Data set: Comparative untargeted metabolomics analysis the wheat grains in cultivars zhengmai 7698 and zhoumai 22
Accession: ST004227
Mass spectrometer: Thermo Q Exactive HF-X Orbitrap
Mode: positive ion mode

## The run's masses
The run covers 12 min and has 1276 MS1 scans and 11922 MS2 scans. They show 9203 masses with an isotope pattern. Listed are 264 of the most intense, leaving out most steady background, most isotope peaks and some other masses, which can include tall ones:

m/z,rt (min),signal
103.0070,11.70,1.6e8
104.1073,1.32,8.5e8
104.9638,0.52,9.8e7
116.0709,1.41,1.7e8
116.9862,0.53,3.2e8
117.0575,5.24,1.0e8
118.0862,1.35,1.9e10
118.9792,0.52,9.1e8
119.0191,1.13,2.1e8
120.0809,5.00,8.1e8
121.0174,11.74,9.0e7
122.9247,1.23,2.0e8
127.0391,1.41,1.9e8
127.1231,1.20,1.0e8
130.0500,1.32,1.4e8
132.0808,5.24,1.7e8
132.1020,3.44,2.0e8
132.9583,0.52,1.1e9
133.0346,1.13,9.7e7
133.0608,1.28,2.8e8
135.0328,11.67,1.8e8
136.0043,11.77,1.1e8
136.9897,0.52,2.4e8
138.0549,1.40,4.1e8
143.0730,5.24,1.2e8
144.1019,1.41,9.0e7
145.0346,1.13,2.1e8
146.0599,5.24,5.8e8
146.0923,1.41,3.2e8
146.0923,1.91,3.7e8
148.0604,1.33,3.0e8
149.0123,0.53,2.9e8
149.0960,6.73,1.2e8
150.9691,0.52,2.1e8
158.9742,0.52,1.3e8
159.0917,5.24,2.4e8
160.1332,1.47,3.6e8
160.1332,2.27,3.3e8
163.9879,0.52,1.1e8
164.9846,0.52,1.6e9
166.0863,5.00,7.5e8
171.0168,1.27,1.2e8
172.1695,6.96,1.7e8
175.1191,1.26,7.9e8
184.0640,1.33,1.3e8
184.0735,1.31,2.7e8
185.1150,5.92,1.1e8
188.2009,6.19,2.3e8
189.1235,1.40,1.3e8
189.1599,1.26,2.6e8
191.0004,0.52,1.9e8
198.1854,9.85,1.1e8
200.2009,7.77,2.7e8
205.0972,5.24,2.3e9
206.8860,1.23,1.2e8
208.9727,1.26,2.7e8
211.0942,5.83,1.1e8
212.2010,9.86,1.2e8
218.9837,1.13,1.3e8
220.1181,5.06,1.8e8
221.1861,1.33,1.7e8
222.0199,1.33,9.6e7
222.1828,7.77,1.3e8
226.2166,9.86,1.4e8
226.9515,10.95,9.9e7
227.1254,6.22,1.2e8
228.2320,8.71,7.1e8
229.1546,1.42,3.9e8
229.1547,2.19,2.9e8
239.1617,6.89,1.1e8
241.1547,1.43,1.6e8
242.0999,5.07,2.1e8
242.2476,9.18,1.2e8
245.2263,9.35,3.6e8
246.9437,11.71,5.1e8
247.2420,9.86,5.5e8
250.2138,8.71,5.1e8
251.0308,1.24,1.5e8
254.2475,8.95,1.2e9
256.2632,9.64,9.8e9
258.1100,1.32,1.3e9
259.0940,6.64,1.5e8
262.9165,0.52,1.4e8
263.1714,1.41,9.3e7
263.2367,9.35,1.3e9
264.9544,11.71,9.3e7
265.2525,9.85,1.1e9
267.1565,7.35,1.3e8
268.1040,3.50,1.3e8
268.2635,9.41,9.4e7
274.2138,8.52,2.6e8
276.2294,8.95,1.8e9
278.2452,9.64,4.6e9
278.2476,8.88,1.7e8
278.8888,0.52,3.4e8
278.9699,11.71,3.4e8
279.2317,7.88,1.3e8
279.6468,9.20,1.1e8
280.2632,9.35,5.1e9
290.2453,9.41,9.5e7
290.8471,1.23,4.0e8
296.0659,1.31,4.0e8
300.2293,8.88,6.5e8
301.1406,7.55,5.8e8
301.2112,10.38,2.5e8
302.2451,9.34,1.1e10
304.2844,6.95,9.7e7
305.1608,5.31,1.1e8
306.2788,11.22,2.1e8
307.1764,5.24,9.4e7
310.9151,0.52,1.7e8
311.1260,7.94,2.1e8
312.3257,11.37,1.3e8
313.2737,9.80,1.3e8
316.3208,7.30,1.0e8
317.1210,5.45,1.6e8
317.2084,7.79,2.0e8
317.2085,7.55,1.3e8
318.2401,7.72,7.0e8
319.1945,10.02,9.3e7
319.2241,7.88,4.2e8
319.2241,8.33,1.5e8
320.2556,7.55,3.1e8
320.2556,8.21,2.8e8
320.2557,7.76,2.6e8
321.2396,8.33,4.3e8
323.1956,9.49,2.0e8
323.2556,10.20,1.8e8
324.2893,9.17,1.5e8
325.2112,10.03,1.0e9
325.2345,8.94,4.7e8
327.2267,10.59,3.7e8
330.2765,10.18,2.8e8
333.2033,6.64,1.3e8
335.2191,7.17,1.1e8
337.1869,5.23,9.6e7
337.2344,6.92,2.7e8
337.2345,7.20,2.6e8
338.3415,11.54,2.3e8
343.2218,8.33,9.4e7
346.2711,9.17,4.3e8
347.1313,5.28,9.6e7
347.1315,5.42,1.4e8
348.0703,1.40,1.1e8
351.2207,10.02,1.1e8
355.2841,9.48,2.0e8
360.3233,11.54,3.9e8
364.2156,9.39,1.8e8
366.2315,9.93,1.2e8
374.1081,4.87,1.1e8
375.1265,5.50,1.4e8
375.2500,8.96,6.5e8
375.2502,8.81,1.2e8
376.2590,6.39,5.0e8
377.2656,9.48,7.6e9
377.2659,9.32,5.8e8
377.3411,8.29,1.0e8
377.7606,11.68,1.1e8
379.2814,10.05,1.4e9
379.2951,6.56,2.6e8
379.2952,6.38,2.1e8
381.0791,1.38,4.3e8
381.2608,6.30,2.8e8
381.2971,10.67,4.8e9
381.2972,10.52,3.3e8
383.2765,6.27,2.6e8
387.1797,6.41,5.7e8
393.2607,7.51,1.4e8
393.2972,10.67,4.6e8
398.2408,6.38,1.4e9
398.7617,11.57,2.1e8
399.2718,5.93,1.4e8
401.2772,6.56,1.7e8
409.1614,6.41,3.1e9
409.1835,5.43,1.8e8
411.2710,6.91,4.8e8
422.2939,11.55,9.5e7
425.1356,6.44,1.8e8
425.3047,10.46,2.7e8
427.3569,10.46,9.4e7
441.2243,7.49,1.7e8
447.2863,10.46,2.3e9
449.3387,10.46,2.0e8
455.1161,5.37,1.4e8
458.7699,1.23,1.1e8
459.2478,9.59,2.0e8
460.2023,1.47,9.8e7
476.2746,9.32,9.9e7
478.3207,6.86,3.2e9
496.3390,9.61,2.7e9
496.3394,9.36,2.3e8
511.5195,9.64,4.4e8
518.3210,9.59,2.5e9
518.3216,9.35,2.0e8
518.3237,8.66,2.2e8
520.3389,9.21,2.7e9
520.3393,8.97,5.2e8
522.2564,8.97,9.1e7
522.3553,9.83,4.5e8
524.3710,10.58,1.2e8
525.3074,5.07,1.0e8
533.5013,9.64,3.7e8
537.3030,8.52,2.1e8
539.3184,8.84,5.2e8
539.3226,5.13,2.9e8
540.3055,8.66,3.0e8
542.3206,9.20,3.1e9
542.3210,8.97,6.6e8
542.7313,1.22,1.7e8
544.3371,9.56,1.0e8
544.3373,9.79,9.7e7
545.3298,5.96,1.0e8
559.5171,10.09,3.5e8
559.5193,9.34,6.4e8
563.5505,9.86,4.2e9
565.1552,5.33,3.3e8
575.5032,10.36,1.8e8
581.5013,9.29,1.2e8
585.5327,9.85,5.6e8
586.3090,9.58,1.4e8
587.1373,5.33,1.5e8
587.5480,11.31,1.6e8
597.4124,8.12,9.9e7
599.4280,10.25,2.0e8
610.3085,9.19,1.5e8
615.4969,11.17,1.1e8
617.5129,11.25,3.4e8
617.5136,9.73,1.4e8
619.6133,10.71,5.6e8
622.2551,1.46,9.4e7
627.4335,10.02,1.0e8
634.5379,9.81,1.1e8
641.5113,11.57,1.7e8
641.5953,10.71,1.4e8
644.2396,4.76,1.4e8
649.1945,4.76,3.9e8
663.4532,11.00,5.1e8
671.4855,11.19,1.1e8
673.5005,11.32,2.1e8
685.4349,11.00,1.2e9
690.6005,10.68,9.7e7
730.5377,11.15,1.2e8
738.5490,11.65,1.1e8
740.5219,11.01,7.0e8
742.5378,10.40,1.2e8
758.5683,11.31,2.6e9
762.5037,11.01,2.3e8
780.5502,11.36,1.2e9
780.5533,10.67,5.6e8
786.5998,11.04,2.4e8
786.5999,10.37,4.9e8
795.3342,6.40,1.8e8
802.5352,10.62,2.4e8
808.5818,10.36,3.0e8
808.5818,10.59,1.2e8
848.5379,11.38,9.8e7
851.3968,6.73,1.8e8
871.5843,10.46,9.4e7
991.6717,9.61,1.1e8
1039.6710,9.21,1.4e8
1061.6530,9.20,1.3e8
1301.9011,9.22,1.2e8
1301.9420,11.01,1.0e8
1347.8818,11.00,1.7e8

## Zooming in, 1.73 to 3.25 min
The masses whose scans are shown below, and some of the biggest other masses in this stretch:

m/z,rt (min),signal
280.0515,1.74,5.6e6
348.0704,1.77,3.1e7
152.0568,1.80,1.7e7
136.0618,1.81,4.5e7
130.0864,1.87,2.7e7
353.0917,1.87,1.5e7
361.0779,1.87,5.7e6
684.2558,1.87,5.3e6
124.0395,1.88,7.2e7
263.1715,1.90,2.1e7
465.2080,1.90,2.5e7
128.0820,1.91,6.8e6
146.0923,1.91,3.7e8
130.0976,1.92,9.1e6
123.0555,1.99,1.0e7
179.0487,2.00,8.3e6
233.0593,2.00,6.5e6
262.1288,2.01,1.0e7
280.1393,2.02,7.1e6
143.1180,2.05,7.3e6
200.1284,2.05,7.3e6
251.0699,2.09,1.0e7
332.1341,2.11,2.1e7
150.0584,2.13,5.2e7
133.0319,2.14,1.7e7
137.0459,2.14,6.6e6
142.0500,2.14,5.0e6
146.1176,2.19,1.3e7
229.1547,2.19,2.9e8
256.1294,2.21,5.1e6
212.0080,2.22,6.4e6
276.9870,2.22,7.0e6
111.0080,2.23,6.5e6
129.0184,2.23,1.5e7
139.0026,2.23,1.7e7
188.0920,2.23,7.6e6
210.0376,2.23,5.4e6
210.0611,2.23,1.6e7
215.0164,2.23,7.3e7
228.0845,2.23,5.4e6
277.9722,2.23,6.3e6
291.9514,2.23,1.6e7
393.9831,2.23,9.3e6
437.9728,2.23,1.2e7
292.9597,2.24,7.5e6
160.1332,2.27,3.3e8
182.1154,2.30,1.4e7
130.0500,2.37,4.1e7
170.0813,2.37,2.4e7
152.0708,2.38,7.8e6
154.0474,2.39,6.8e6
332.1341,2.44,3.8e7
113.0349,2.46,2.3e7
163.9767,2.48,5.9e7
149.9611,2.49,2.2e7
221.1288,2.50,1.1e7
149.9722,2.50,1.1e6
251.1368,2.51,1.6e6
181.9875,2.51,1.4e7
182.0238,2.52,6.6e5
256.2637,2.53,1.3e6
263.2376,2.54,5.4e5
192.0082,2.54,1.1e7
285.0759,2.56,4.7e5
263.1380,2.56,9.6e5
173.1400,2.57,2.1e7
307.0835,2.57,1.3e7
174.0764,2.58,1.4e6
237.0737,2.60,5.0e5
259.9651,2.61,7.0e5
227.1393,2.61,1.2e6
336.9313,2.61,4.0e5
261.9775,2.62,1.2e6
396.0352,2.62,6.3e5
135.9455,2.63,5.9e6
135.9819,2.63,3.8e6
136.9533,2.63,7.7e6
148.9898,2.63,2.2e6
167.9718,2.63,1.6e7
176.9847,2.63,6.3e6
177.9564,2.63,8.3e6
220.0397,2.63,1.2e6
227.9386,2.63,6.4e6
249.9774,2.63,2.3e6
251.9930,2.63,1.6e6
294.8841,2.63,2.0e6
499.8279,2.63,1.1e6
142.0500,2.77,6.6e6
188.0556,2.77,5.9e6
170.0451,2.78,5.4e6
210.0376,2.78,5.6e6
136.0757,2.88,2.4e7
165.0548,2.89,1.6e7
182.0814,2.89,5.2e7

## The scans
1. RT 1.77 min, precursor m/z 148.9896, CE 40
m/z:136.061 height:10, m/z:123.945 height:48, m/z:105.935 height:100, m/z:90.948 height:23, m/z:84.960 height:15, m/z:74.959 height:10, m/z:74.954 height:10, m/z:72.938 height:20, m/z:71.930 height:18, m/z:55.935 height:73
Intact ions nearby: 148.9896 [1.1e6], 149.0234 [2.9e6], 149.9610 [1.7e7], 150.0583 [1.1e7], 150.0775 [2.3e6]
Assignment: Reads as inorganic or metal-containing ion. The spectrum may be mixed.

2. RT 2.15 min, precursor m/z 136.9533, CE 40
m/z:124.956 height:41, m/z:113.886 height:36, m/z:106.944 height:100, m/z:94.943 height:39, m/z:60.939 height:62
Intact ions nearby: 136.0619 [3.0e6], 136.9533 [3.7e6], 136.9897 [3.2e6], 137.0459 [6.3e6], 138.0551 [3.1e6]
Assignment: Reads as inorganic or metal-containing ion. The spectrum may be mixed.

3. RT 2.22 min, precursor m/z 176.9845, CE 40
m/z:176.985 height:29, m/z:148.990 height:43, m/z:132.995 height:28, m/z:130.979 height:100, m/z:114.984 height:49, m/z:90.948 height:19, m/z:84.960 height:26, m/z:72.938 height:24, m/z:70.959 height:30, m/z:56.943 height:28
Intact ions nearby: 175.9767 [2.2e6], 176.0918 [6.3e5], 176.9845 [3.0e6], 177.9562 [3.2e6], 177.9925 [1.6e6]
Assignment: Reads as inorganic or metal-containing ion.

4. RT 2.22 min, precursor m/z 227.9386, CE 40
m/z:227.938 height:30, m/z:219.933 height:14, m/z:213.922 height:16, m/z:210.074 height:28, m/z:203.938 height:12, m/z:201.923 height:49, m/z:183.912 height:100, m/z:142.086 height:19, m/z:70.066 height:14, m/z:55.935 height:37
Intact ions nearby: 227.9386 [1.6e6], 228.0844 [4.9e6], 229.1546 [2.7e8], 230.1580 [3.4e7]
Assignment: Reads as inorganic or metal-containing ion. The spectrum may be mixed.

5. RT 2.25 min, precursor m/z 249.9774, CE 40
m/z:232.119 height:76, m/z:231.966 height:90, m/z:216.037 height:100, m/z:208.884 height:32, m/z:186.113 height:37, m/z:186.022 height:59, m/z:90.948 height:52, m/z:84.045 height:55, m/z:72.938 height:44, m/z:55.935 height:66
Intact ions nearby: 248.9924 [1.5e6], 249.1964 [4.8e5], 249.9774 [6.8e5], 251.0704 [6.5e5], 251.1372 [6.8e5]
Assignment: Reads as iron adduct ion (FeC6H10O7+).

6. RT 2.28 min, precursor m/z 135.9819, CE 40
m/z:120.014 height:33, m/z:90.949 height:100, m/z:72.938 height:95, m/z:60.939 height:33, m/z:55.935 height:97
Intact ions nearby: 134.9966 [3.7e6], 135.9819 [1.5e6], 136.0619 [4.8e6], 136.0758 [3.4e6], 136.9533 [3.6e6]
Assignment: Reads as inorganic or metal-containing ion. The spectrum may be mixed.

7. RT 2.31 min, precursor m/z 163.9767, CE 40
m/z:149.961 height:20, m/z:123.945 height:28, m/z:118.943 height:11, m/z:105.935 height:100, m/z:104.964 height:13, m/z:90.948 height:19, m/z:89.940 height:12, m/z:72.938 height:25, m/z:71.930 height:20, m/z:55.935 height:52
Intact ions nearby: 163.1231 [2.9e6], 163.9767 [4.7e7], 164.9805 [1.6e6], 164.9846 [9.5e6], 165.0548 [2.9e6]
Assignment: Reads as inorganic or metal-containing ion.

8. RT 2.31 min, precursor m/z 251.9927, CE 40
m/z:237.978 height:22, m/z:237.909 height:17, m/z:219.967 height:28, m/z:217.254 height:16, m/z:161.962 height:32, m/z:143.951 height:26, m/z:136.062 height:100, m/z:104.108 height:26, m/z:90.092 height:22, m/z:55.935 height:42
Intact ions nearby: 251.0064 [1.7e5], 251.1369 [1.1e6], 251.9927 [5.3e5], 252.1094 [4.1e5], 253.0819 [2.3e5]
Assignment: Reads as inorganic or metal-containing ion. The spectrum may be mixed.

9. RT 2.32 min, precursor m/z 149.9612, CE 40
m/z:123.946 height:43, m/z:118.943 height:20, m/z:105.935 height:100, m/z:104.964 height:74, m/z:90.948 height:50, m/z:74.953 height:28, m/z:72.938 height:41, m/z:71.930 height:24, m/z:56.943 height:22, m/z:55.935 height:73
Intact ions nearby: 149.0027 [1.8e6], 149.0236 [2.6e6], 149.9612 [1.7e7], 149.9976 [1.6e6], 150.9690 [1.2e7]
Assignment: Reads as inorganic or metal-containing ion.

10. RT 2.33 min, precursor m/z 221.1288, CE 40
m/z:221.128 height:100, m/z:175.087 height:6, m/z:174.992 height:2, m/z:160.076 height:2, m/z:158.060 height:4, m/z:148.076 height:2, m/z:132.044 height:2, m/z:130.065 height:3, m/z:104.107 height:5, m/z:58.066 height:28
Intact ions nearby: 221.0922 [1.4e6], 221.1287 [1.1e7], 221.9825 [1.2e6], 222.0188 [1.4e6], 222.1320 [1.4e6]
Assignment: C12H17N2O2+; most likely C12H16N2O2 as [M+H]+. No structure assigned.
Fragment ions: 58.066 C3H8N+; 130.065 C9H8N+ loss of C3H9NO2; 132.044 C8H6NO+ loss of C4H11NO; 148.076 C9H10NO+ loss of C3H7NO; 158.060 C10H8NO+; 160.076 C10H10NO+ loss of C2H7NO; 175.087 C10H11N2O+ loss of C2H6O; 221.128 C12H17N2O2+ precursor
Chance of each structure for C12H16N2O2 [M+H]+: O=c1cccc2n1CC1CC2CN(CO)C1 0.46; C[N+]1([O-])CC2CC(C1)c1cccc(=O)n1C2 0.03; other 0.51

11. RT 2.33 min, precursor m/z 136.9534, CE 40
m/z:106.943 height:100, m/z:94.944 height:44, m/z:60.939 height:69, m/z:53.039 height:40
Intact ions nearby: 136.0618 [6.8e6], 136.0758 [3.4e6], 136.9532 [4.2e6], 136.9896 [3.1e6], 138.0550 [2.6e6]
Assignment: Reads as inorganic or metal-containing ion. The spectrum may be mixed.

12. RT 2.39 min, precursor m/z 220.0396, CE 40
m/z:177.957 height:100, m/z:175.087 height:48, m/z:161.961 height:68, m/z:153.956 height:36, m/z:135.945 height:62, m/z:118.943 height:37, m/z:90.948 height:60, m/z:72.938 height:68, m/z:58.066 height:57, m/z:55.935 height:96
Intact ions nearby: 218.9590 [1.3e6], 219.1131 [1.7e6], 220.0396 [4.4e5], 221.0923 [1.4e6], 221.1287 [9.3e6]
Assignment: Reads as inorganic or metal-containing ion. The spectrum may be mixed.

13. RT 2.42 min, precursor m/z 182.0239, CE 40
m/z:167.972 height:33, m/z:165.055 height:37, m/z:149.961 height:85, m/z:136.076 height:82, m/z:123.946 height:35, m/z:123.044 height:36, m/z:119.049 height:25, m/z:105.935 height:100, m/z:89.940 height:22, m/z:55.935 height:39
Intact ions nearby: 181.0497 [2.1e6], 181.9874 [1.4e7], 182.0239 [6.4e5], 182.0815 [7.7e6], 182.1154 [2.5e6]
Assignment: Reads as inorganic or metal-containing ion. The spectrum may be mixed.

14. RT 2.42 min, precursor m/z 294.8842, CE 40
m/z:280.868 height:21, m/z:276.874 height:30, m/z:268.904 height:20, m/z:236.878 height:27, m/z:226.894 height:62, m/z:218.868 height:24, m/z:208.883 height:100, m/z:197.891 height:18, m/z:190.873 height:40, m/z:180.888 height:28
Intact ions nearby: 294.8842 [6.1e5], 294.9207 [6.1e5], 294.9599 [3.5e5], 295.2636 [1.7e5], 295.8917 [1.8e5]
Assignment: Reads as inorganic or metal-containing ion. The spectrum may be mixed.

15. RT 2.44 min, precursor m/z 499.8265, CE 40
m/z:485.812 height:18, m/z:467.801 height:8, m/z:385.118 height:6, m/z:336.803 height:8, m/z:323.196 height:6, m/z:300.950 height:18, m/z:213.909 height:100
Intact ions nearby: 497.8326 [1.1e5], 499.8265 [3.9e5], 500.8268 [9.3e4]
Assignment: Reads as inorganic or metal-containing ion.

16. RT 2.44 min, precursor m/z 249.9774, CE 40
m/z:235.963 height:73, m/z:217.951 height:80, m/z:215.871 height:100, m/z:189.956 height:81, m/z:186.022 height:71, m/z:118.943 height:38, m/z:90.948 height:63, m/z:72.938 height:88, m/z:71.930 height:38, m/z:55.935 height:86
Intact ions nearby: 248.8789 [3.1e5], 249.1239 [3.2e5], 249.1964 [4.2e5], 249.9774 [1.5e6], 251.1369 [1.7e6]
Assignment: Reads as inorganic or metal-containing ion.

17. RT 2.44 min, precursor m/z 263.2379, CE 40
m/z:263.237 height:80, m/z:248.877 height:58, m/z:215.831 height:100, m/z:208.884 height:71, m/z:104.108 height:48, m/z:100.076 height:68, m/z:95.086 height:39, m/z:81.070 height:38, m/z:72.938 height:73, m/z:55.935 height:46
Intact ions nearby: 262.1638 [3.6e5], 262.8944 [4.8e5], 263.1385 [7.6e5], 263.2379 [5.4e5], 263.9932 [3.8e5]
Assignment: Small ions: 95.086 C7H11+, 81.070 C6H9+. The spectrum may be mixed.

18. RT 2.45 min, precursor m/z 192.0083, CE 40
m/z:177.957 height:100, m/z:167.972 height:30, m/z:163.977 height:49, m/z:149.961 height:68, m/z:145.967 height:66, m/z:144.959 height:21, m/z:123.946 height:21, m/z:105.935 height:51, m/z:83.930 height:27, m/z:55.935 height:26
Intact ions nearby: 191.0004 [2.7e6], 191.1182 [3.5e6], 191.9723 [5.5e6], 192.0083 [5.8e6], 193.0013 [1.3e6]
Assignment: Reads as inorganic or metal-containing ion. The spectrum may be mixed.

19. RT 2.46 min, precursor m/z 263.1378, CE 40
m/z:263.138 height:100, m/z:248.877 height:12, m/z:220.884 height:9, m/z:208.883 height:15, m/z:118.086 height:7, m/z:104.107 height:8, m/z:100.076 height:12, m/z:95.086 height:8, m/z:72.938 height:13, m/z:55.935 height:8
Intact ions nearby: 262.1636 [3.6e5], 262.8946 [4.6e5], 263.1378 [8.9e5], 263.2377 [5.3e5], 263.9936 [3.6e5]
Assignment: Composition C12H20N2NaO3+; not identified further. Another ion of the same compound would help confirm this. The spectrum may be mixed.

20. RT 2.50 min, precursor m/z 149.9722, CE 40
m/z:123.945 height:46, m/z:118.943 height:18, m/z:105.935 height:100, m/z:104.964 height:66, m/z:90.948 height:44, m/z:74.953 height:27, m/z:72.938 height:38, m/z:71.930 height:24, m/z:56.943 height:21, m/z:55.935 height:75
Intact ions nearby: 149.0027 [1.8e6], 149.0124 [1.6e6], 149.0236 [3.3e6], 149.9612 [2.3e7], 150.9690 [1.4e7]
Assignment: Reads as inorganic or metal-containing ion. The spectrum may be mixed.

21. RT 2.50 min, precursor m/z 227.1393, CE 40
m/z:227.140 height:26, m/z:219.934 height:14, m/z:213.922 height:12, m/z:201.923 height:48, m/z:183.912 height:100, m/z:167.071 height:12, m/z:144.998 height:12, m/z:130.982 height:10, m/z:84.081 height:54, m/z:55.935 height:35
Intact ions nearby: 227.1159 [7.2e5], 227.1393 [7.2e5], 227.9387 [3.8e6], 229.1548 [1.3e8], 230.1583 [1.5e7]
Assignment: Ion formula probably C11H19N2O3+. The call may need more than this one scan. Some main peaks are unassigned, so the spectrum may be mixed. The spectrum may be mixed.

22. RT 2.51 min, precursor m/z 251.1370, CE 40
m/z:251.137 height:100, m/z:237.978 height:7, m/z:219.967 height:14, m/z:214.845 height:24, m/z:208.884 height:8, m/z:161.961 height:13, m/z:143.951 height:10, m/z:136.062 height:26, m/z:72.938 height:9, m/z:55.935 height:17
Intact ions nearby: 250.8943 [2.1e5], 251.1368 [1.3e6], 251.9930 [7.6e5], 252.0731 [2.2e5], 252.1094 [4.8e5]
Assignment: Ion formula probably C11H20N2NaO3+. Another ion of the same compound would help confirm this.

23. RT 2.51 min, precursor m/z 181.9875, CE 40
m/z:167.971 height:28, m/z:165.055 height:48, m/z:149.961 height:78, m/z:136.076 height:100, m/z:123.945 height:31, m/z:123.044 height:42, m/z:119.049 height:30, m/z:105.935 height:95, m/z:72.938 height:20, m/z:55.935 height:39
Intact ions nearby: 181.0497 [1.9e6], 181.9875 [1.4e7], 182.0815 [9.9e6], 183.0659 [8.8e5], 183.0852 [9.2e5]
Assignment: Reads as inorganic or metal-containing ion.

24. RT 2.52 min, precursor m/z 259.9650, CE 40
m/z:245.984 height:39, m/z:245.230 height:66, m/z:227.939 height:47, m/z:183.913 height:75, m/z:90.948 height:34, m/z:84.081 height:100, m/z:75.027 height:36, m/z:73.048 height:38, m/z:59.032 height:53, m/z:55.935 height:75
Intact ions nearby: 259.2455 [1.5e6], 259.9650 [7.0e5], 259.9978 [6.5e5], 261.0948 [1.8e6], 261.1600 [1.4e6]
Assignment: Precursor loses CH4O to 227.939. The spectrum may be mixed.

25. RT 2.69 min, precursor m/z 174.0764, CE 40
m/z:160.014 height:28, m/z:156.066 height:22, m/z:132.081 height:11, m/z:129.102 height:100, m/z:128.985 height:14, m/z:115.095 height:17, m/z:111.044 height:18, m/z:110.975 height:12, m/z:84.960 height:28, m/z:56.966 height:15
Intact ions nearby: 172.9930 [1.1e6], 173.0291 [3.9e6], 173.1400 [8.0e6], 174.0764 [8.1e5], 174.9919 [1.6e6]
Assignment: Ion formula probably C7H12NO4+. The call may need more than this one scan. Some main peaks are unassigned, so the spectrum may be mixed. The spectrum may be mixed.

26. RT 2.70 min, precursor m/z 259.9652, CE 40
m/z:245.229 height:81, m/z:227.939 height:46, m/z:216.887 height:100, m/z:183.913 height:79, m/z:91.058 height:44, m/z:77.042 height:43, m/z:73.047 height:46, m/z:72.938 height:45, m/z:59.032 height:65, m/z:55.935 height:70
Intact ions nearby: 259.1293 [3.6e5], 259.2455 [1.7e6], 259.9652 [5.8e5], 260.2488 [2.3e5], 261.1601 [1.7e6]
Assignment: Reads as iron adduct ion (FeC4H12O7S+). The spectrum may be mixed.

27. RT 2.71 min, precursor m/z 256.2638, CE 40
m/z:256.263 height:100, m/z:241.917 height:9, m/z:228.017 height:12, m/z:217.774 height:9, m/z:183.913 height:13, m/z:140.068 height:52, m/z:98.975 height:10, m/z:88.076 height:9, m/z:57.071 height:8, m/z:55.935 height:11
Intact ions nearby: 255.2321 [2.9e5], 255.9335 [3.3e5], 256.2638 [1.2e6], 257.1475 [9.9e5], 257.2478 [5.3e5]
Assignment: C16H34NO+; most likely C16H33NO as [M+H]+. No structure assigned.

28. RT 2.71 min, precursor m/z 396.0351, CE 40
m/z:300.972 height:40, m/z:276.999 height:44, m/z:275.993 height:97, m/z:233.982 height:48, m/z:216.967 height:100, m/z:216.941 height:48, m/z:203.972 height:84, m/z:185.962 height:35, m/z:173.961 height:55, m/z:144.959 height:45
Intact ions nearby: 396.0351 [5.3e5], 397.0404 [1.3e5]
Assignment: Reads as inorganic or metal-containing ion.

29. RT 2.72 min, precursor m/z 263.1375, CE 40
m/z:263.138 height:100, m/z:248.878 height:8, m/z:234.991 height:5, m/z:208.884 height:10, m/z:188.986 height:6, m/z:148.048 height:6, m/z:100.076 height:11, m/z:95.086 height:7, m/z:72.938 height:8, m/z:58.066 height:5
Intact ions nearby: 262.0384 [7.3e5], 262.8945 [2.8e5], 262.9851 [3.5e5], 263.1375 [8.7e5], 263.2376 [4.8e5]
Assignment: Ion formula probably C12H20N2NaO3+. Another ion of the same compound would help confirm this. The spectrum may be mixed.

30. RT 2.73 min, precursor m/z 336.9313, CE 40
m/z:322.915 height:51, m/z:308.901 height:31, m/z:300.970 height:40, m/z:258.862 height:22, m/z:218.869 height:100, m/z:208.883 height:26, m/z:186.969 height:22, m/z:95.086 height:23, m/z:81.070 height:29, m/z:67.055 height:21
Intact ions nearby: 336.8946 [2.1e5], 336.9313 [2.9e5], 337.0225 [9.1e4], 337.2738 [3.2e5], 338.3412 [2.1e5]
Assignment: Reads as iron adduct ion (Fe2C4H16NO7Cl+). The spectrum may be mixed.

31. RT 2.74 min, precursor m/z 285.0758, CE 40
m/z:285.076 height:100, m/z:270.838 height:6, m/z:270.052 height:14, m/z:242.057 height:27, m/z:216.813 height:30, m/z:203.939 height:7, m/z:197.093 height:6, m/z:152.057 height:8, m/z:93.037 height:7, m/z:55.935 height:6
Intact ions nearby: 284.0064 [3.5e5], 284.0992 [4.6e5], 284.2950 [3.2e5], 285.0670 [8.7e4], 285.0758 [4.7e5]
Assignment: Ion formula probably C16H13O5+. The spectrum may be mixed.

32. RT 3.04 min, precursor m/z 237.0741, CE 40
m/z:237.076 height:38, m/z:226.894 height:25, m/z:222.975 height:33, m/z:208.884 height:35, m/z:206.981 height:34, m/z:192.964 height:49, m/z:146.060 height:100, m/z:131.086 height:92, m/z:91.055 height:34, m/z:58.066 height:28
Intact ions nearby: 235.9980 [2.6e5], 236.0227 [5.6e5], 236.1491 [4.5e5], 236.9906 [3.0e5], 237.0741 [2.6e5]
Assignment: Small ions: 131.086 C10H11+, 91.055 C7H7+, 58.066 C3H8N+. The spectrum may be mixed.

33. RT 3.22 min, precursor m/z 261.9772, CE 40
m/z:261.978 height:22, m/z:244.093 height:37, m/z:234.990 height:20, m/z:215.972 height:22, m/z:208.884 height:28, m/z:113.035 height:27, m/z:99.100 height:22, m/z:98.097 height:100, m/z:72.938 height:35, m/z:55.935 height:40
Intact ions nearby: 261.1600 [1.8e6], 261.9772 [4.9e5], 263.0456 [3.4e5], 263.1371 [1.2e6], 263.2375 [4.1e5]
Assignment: Reads as inorganic or metal-containing ion. The spectrum may be mixed.

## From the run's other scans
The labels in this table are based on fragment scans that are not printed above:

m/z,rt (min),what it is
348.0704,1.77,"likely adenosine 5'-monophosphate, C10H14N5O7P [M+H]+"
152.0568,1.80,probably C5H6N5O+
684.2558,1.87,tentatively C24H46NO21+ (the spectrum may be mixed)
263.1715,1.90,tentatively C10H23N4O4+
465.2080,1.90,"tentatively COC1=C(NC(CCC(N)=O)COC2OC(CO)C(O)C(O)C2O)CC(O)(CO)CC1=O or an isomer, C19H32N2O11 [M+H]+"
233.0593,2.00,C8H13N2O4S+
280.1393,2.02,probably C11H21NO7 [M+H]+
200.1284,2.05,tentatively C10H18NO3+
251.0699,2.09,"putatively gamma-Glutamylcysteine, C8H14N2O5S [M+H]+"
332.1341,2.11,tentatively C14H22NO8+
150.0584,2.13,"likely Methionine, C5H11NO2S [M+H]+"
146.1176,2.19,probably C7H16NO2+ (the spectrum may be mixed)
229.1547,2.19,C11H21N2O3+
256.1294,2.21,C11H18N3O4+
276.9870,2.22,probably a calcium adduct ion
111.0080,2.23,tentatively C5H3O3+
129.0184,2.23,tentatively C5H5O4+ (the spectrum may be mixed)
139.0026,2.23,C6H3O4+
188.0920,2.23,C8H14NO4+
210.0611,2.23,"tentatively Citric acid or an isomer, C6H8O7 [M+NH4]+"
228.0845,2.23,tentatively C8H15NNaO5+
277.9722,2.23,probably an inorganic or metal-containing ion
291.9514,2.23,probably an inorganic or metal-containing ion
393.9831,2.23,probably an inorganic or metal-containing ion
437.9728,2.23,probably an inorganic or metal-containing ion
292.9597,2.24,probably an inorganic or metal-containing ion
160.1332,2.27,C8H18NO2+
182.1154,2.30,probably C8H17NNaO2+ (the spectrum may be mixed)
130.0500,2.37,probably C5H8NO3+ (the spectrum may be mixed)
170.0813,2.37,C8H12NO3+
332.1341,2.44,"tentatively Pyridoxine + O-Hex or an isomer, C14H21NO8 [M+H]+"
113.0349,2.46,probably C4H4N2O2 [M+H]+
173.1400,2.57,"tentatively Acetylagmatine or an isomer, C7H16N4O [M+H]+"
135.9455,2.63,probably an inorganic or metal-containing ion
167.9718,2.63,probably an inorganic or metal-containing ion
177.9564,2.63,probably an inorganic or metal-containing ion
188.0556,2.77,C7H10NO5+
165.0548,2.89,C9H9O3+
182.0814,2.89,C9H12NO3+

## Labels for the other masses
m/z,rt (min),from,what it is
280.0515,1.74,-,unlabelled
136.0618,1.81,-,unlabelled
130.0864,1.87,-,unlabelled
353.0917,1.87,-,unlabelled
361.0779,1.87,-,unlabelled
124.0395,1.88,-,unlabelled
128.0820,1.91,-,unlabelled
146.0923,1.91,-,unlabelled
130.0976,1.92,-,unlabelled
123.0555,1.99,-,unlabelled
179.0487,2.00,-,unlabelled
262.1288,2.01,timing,probably [M+H-H2O]+ of the molecule that gives 280.1393 (C11H21NO7)
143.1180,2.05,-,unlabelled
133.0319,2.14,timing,probably [M+H-NH3]+ of the molecule that gives 150.0584 (likely Methionine)
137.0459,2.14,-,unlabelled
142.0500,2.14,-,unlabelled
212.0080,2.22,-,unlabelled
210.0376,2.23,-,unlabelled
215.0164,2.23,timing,probably [M+Na]+ of the molecule that gives 210.0611 (tentatively Citric acid or an isomer)
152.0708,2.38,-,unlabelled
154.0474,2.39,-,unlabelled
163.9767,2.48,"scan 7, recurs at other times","probably an inorganic or metal-containing ion (perhaps background, or a peak's tail)"
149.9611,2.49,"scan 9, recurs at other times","probably an inorganic or metal-containing ion (perhaps background, or a peak's tail)"
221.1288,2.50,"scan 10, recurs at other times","probably C12H16N2O2 [M+H]+ (perhaps background, or a peak's tail)"
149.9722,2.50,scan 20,probably an inorganic or metal-containing ion
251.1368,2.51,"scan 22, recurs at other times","tentatively C11H20N2NaO3+ (perhaps background, or a peak's tail)"
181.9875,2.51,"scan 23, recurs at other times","probably an inorganic or metal-containing ion (perhaps background, or a peak's tail)"
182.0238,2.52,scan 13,probably an inorganic or metal-containing ion
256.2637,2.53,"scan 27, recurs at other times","probably C16H33NO [M+H]+ (perhaps background, or a peak's tail)"
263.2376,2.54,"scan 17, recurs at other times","unlabelled (perhaps background, or a peak's tail)"
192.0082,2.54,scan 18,probably an inorganic or metal-containing ion
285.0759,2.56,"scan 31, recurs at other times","tentatively C16H13O5+ (the spectrum may be mixed) (perhaps background, or a peak's tail)"
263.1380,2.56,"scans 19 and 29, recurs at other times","probably C12H20N2NaO3+ (the spectrum may be mixed) (perhaps background, or a peak's tail)"
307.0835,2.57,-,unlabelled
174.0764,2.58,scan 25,tentatively C7H12NO4+ (the spectrum may be mixed)
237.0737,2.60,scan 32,unlabelled
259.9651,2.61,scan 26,probably an iron adduct ion
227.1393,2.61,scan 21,tentatively C11H19N2O3+ (the spectrum may be mixed)
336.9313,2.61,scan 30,probably an iron adduct ion
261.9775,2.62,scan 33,probably an inorganic or metal-containing ion
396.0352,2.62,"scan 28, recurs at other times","probably an inorganic or metal-containing ion (perhaps background, or a peak's tail)"
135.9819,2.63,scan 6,probably an inorganic or metal-containing ion
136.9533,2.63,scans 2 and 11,probably an inorganic or metal-containing ion
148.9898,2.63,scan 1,probably an inorganic or metal-containing ion
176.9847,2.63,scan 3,probably an inorganic or metal-containing ion
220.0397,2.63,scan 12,probably an inorganic or metal-containing ion
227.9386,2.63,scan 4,probably an inorganic or metal-containing ion
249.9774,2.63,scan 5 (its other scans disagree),probably an iron adduct ion
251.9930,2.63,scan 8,probably an inorganic or metal-containing ion
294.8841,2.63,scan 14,probably an inorganic or metal-containing ion
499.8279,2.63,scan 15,probably an inorganic or metal-containing ion
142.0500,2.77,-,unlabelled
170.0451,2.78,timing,probably [M+H-H2O]+ of the molecule that gives 188.0556 (C7H9NO5)
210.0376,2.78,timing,probably [M+Na]+ of the molecule that gives 188.0556 (C7H9NO5)
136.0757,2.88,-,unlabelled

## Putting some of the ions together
- At 2.02 min, 2 masses probably come from one molecule, C11H21NO7: 280.1393 [M+H]+ and 262.1288 [M+H-H2O]+.
- At 2.13 min, 2 masses probably come from one molecule, likely Methionine (C5H11NO2S): 150.0584 [M+H]+ and 133.0319 [M+H-NH3]+.
- At 2.23 min, 2 masses probably come from one molecule, tentatively Citric acid or an isomer (C6H8O7): 210.0611 [M+NH4]+ and 215.0164 [M+Na]+.
- At 2.77 min, 3 masses probably come from one molecule, C7H9NO5: 188.0556 [M+H]+, 210.0376 [M+Na]+ and 170.0451 [M+H-H2O]+.